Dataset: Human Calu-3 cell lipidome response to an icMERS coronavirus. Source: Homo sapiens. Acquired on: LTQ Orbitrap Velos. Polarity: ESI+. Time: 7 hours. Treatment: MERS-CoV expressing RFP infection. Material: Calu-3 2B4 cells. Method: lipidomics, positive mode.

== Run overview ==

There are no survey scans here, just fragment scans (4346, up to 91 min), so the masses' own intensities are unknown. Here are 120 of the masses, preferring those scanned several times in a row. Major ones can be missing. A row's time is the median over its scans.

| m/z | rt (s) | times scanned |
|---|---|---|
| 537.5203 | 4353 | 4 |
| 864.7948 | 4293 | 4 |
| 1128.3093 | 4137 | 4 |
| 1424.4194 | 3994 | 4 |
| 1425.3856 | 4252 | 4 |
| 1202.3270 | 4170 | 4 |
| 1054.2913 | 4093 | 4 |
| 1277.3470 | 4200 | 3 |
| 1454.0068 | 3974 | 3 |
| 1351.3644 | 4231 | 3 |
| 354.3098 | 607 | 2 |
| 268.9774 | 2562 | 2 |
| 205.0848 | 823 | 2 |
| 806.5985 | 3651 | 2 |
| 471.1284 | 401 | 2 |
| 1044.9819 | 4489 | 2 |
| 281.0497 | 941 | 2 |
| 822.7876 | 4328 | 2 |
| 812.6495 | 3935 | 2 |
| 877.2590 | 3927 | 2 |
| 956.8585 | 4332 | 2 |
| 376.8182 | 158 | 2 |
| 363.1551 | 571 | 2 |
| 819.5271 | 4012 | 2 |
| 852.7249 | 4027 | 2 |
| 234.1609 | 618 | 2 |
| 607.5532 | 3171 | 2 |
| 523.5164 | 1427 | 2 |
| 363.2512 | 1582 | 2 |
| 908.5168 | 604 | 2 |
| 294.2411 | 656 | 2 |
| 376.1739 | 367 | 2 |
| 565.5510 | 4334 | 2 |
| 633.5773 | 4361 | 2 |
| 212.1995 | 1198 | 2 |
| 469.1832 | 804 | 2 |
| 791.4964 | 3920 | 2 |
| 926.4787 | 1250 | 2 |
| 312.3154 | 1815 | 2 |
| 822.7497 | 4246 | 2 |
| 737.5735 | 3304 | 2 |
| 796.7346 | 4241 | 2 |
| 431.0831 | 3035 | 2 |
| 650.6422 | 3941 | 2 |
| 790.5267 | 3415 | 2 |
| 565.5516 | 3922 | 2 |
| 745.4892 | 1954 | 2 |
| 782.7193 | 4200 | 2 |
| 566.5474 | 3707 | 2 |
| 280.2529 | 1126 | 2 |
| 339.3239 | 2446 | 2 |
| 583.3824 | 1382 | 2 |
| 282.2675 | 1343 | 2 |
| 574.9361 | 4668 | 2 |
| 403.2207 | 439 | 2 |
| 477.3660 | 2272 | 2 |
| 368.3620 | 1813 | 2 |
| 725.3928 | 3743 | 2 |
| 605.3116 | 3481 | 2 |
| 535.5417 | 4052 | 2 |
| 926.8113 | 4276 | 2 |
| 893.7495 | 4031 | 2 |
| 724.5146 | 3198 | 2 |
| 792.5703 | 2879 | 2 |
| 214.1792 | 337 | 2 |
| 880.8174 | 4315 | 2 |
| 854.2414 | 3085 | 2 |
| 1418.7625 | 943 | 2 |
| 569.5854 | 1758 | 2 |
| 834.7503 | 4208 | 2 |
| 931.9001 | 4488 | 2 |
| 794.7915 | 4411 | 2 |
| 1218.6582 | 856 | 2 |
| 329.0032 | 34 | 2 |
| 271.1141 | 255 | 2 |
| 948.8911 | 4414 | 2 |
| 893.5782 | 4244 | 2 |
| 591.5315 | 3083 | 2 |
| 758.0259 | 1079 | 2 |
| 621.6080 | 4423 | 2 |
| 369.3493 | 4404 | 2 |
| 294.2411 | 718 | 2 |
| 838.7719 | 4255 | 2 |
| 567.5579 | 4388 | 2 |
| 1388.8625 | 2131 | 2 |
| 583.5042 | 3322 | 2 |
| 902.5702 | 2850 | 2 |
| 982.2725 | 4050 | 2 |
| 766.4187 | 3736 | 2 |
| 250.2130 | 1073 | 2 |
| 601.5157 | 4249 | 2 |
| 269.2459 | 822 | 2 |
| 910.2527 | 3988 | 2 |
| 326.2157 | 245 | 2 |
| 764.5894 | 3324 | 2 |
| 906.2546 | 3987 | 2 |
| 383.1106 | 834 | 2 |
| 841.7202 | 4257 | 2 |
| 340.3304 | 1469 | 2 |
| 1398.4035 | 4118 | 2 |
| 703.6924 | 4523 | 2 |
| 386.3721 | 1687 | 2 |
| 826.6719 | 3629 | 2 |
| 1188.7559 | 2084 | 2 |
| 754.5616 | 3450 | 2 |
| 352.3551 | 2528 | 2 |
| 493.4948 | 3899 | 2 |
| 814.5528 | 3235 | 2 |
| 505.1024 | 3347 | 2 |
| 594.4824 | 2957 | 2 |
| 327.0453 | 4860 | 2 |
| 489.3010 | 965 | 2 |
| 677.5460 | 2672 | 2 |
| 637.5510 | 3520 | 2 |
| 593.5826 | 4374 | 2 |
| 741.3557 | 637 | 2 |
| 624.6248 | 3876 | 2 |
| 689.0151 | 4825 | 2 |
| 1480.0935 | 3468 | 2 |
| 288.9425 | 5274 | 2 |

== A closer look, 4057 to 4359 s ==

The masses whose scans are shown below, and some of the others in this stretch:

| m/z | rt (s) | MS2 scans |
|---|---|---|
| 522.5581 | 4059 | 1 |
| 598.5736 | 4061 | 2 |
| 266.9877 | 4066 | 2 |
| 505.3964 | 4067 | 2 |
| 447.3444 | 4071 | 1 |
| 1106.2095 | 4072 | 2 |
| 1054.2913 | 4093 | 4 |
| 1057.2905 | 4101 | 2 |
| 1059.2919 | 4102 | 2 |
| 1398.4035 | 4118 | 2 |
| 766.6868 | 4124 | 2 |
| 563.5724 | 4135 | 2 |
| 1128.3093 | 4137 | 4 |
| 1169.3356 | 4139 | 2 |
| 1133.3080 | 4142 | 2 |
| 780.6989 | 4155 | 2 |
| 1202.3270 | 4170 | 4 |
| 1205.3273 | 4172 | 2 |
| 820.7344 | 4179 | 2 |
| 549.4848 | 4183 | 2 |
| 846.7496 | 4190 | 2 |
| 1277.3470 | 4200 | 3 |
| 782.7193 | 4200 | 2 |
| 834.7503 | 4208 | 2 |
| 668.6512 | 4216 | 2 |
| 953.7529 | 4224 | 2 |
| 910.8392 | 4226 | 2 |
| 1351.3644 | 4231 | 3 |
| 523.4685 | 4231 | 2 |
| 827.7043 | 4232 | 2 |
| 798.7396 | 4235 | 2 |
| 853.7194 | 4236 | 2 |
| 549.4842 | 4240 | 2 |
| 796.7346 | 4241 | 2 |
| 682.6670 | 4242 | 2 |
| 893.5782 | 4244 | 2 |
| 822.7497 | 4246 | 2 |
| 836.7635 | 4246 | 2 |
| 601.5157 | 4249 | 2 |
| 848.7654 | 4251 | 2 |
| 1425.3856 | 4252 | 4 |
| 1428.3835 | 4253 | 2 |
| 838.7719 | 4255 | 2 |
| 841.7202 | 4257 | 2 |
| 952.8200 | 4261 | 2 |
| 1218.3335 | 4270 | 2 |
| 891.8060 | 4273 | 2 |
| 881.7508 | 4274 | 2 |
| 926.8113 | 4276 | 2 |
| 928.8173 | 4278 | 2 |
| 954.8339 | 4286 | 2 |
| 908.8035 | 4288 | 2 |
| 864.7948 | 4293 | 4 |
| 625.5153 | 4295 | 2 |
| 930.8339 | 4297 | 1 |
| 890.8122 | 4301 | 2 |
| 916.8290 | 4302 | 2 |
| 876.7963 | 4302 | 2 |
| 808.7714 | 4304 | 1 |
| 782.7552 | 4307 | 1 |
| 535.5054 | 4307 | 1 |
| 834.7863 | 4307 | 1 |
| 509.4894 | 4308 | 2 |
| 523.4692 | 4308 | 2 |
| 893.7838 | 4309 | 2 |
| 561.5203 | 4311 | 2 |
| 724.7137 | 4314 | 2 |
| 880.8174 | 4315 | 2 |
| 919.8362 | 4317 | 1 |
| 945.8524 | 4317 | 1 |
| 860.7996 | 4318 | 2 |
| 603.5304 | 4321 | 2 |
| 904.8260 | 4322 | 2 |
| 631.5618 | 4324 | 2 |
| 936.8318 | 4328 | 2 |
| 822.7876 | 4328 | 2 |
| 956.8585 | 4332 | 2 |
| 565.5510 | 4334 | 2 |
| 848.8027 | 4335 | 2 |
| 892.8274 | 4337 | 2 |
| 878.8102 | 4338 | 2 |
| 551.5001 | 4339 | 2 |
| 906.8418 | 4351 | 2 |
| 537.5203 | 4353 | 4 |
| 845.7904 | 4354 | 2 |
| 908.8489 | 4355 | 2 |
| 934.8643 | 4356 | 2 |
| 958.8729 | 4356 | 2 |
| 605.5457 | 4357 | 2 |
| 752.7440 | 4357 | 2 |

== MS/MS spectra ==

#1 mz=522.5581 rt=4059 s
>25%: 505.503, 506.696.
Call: Tentative composition C35H72NO+. A better scan would help confirm this.

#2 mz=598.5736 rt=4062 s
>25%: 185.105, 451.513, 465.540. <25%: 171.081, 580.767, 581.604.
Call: Tentative composition C37H76NO4+. A better scan would help confirm this.

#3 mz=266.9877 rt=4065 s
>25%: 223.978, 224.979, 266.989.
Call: Reads as inorganic or metal-containing ion. Estimated probability 0.80.

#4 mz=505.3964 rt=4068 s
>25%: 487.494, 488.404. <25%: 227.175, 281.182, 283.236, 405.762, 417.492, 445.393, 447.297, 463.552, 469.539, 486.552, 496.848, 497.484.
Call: Tentative composition C30H53N2O4+. A better scan would help confirm this.

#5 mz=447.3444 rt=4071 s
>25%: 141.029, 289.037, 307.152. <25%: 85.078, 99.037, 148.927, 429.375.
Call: Tentative composition C28H47O4+. A better scan would help confirm this. Much of the strong signal is not assigned to this ion.

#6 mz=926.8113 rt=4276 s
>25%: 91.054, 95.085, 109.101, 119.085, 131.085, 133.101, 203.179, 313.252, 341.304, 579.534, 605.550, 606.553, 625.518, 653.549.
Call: Lipid: TG 56:5 (C59H104O6, [M+NH4]+).
Peak formulas, by exact mass:
  653.549: C43H73O4+
  625.518: C41H69O4+
  605.550: C39H73O4+
  579.534: C37H71O4+
  341.304: C21H41O3+
  313.252: C22H33O+
  203.179: C15H23+
  133.101: C10H13+
  131.085: C10H11+
  119.085: C9H11+
  109.101: C8H13+
  95.085: C7H11+
  91.054: C7H7+

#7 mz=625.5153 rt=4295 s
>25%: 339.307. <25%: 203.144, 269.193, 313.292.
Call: The ion is C41H69O4+. A better scan would help confirm this.

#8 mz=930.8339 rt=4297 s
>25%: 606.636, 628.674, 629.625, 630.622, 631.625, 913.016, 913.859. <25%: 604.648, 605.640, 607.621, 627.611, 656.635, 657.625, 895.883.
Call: The ion is C59H110NO6+. The selected precursor is its M+2 isotope peak.

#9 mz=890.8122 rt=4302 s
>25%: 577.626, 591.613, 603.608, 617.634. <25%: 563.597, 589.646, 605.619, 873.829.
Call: Tentative composition C56H108NO6+.

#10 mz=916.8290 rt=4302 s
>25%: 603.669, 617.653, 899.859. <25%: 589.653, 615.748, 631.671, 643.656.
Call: Tentative composition C58H110NO6+. A better scan would help confirm this.

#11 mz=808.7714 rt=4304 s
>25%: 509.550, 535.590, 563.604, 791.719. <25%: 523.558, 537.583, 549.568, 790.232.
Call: Tentative composition C51H102NO5+. A better scan would help confirm this.

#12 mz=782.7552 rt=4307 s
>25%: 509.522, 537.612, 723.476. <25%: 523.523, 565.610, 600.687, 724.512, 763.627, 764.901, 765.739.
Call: The ion is C49H100NO5+. A better scan would help confirm this.

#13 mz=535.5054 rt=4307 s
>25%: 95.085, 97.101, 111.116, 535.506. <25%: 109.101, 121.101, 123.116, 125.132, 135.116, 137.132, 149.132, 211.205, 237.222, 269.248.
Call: Tentative composition C35H67O3+. Estimated probability 0.58.
Peak formulas, by exact mass:
  535.506: C35H67O3+ (precursor)
  269.248: C17H33O2+
  237.222: C16H29O+
  211.205: C14H27O+
  149.132: C11H17+
  137.132: C10H17+
  135.116: C10H15+
  125.132: C9H17+
  123.116: C9H15+
  121.101: C9H13+
  111.116: C8H15+
  109.101: C8H13+
  97.101: C7H13+
  95.085: C7H11+

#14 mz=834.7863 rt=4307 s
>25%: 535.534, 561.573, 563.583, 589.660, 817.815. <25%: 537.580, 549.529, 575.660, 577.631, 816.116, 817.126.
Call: Tentative composition C53H104NO5+. A better scan would help confirm this.

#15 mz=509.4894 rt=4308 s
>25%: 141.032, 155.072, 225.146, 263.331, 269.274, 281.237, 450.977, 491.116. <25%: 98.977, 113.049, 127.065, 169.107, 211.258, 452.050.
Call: Tentative composition C33H65O3+. A better scan would help confirm this. Much of the strong signal is not assigned to this ion.

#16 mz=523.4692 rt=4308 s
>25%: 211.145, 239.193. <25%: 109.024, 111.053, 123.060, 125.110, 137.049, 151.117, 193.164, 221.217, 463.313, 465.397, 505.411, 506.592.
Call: The ion is C33H63O4+. A better scan would help confirm this.

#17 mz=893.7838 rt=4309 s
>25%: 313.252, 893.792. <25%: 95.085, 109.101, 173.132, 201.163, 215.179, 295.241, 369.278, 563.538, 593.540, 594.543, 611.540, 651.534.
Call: Small ions: 173.132 C13H17+, 109.101 C8H13+, 95.085 C7H11+. No formula scored well. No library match.

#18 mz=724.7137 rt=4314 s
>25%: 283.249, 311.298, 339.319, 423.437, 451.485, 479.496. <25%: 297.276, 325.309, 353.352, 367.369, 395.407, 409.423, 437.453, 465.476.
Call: Tentative composition C46H94NO4+.

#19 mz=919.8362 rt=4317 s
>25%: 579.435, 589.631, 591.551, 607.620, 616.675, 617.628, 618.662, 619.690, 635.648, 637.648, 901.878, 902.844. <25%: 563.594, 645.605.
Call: Tentative composition C57H111N2O6+. This ion alone may not settle the call.

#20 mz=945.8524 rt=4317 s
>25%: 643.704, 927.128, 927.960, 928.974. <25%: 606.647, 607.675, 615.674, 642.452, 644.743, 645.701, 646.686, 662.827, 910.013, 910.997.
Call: Tentative composition C59H113N2O6+. This ion alone may not settle the call.

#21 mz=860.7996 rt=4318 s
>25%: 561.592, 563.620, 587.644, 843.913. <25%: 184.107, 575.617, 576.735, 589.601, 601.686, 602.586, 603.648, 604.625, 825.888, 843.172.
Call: Tentative composition C55H106NO5+. A better scan would help confirm this.

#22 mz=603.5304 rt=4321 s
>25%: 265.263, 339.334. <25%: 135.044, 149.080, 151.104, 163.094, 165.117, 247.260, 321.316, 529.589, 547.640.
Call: The ion is C39H71O4+. A better scan would help confirm this. Much of the strong signal is not assigned to this ion.

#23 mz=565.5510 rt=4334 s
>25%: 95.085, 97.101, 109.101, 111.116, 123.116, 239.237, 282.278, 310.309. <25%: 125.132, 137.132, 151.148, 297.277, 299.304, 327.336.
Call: Small ions: 151.148 C11H19+, 137.132 C10H17+, 125.132 C9H17+, 123.116 C9H15+, 111.116 C8H15+, 109.101 C8H13+, 97.101 C7H13+, 95.085 C7H11+. Tentative formulas, best first: C37H73O3+ 0.33. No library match.

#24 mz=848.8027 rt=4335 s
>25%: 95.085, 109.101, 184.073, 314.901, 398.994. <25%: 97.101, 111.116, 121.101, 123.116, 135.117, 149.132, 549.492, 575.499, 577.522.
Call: Tentative composition C54H106NO5+. A better scan would help confirm this.

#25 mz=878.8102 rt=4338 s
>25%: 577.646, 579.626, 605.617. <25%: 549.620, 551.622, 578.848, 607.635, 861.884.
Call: Tentative composition C55H108NO6+. A better scan would help confirm this.

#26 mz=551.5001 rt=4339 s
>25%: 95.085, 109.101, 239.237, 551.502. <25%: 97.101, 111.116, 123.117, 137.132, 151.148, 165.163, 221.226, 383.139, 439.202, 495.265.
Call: The ion is C35H67O4+. Estimated probability 1.00.
Peak formulas, by exact mass:
  551.502: C35H67O4+ (precursor)
  239.237: C16H31O+
  221.226: C16H29+
  165.163: C12H21+
  151.148: C11H19+
  137.132: C10H17+
  123.117: C9H15+
  111.116: C8H15+
  109.101: C8H13+
  97.101: C7H13+
  95.085: C7H11+

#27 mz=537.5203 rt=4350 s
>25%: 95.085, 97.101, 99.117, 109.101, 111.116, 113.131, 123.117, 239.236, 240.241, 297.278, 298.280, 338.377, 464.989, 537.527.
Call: Tentative formulas, best first: C35H69O3+ 0.62. Top candidate: [M+H]+ of C35H68O3. Under C35H69O3+: fragments: 297.278 C19H37O2+, 239.236 C16H31O+, 123.117 C9H15+, 113.131 C8H17+, 111.116 C8H15+, 109.101 C8H13+, 99.117 C7H15+, 97.101 C7H13+, 95.085 C7H11+. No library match.

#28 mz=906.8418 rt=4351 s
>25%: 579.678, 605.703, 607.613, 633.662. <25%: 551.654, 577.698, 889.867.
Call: Tentative composition C57H112NO6+. A better scan would help confirm this.

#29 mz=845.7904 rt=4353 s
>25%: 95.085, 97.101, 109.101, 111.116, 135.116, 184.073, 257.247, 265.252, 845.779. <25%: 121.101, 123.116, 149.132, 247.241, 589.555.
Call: Small ions: 149.132 C11H17+, 135.116 C10H15+, 123.116 C9H15+, 121.101 C9H13+, 111.116 C8H15+, 109.101 C8H13+, 97.101 C7H13+, 95.085 C7H11+. No formula scored well. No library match.

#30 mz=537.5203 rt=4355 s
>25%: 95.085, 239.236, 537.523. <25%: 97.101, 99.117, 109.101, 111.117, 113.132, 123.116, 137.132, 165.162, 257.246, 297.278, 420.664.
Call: Tentative formulas, best first: C35H69O3+ 0.85. Top candidate: [M+H]+ of C35H68O3. Under C35H69O3+: fragment formulas: 297.278 C19H37O2+, 257.246 C16H33O2+, 239.236 C16H31O+, 137.132 C10H17+, 123.116 C9H15+, 113.132 C8H17+, 111.117 C8H15+, 109.101 C8H13+, 99.117 C7H15+, 97.101 C7H13+, 95.085 C7H11+. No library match.

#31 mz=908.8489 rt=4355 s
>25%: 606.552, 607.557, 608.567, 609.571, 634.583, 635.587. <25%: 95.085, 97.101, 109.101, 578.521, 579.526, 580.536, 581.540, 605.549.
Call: Tentative composition C57H112NO6+. The selected precursor is its M+2 isotope peak.

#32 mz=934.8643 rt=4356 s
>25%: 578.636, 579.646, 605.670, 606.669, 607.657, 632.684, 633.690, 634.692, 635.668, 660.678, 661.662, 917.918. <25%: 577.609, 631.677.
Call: The ion is C59H114NO6+. The selected precursor is its M+2 isotope peak.

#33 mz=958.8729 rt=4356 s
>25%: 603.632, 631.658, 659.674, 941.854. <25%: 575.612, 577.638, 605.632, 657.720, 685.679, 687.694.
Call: Tentative composition C61H116NO6+.

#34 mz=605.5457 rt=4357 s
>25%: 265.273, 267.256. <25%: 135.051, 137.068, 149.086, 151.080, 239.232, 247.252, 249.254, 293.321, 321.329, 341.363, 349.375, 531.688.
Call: The ion is C39H73O4+. A better scan would help confirm this.

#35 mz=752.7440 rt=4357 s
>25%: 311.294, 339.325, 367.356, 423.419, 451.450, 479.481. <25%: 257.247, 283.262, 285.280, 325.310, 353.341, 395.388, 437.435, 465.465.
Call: Tentative composition C48H98NO4+. Estimated probability 0.70.
Peak formulas, by exact mass:
  479.481: C32H63O2+
  465.465: C31H61O2+
  451.450: C30H59O2+
  437.435: C29H57O2+
  423.419: C28H55O2+
  395.388: C26H51O2+
  367.356: C24H47O2+
  353.341: C23H45O2+
  339.325: C22H43O2+
  325.310: C21H41O2+
  311.294: C20H39O2+
  283.262: C18H35O2+
  257.247: C16H33O2+

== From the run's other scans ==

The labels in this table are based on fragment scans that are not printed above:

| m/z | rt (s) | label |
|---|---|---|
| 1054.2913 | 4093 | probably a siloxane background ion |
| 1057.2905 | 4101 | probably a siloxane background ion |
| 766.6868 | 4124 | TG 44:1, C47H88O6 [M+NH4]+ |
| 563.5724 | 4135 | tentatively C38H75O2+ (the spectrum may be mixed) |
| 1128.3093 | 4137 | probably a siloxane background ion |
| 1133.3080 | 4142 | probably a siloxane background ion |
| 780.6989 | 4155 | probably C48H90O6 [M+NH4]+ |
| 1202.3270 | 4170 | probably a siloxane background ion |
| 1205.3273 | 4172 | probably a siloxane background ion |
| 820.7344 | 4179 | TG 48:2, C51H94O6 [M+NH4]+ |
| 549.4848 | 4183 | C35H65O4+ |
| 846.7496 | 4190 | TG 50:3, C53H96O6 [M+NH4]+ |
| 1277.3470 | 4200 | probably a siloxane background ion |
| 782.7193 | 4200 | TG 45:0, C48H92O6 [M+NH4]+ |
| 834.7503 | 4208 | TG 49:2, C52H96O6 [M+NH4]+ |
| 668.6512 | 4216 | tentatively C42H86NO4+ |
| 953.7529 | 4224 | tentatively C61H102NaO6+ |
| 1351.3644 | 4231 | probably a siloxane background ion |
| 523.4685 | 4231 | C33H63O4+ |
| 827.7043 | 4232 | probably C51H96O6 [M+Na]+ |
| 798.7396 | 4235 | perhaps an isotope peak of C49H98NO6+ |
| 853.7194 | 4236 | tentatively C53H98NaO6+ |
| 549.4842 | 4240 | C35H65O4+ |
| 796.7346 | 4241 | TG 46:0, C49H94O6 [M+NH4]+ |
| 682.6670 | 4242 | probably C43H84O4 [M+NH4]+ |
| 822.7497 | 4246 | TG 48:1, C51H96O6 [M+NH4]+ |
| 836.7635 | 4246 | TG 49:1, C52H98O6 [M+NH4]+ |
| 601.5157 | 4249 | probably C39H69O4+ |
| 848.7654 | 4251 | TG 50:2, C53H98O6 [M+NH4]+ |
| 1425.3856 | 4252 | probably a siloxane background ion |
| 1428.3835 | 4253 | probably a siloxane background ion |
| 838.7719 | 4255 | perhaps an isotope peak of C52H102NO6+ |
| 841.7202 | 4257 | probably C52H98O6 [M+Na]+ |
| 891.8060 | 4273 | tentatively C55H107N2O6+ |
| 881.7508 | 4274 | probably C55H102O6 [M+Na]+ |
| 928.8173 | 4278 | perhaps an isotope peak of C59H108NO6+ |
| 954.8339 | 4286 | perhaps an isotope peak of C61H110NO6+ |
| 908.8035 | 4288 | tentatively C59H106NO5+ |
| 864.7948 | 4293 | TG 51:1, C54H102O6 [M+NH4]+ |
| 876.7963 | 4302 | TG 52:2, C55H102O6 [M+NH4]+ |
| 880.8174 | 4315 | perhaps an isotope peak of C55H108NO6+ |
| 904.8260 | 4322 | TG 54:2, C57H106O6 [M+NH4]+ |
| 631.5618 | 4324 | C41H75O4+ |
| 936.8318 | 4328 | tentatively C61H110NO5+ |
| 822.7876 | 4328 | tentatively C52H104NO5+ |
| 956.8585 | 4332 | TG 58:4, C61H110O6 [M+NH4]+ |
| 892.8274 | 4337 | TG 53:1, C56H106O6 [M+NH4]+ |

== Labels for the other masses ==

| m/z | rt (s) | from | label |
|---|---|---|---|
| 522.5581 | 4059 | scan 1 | tentatively C35H72NO+ |
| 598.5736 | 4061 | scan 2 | tentatively C37H76NO4+ |
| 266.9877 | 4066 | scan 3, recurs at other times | probably an inorganic or metal-containing ion (perhaps background, or a peak's tail) |
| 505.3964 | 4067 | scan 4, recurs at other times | tentatively C30H53N2O4+ (perhaps background, or a peak's tail) |
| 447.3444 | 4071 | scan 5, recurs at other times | tentatively C28H47O4+ (the spectrum may be mixed) (perhaps background, or a peak's tail) |
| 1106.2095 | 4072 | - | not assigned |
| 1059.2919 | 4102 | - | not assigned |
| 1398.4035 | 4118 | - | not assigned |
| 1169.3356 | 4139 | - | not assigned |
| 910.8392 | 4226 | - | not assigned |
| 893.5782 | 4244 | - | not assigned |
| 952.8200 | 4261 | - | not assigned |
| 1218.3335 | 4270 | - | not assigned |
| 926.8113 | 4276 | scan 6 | TG 56:5, C59H104O6 [M+NH4]+ |
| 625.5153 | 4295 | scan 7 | probably C41H69O4+ |
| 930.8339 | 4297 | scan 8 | perhaps an isotope peak of C59H110NO6+ |
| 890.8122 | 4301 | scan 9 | tentatively C56H108NO6+ |
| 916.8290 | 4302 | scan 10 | tentatively C58H110NO6+ |
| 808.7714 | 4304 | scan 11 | tentatively C51H102NO5+ |
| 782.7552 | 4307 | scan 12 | probably C49H100NO5+ |
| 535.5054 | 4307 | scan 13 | tentatively C35H67O3+ |
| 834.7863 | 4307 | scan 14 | tentatively C53H104NO5+ |
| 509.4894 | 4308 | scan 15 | tentatively C33H65O3+ (the spectrum may be mixed) |
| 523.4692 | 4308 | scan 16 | probably C33H63O4+ |
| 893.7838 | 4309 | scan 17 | not assigned |
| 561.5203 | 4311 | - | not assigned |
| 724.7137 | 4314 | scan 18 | tentatively C46H94NO4+ |
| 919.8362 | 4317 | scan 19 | tentatively C57H111N2O6+ |
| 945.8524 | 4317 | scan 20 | tentatively C59H113N2O6+ |
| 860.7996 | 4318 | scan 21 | tentatively C55H106NO5+ |
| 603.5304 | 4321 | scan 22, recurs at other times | probably C39H71O4+ (the spectrum may be mixed) (perhaps background, or a peak's tail) |
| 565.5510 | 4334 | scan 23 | not assigned |
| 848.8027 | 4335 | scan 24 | tentatively C54H106NO5+ |
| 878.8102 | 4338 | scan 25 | tentatively C55H108NO6+ |
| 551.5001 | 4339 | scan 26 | C35H67O4+ |
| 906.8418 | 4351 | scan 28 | tentatively C57H112NO6+ |
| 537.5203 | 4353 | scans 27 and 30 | not assigned |
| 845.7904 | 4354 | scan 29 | not assigned |
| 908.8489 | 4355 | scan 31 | perhaps an isotope peak of C57H112NO6+ |
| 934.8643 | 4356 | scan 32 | perhaps an isotope peak of C59H114NO6+ |
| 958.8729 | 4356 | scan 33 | tentatively C61H116NO6+ |
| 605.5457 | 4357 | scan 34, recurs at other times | probably C39H73O4+ (perhaps background, or a peak's tail) |
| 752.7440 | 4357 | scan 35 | tentatively C48H98NO4+ |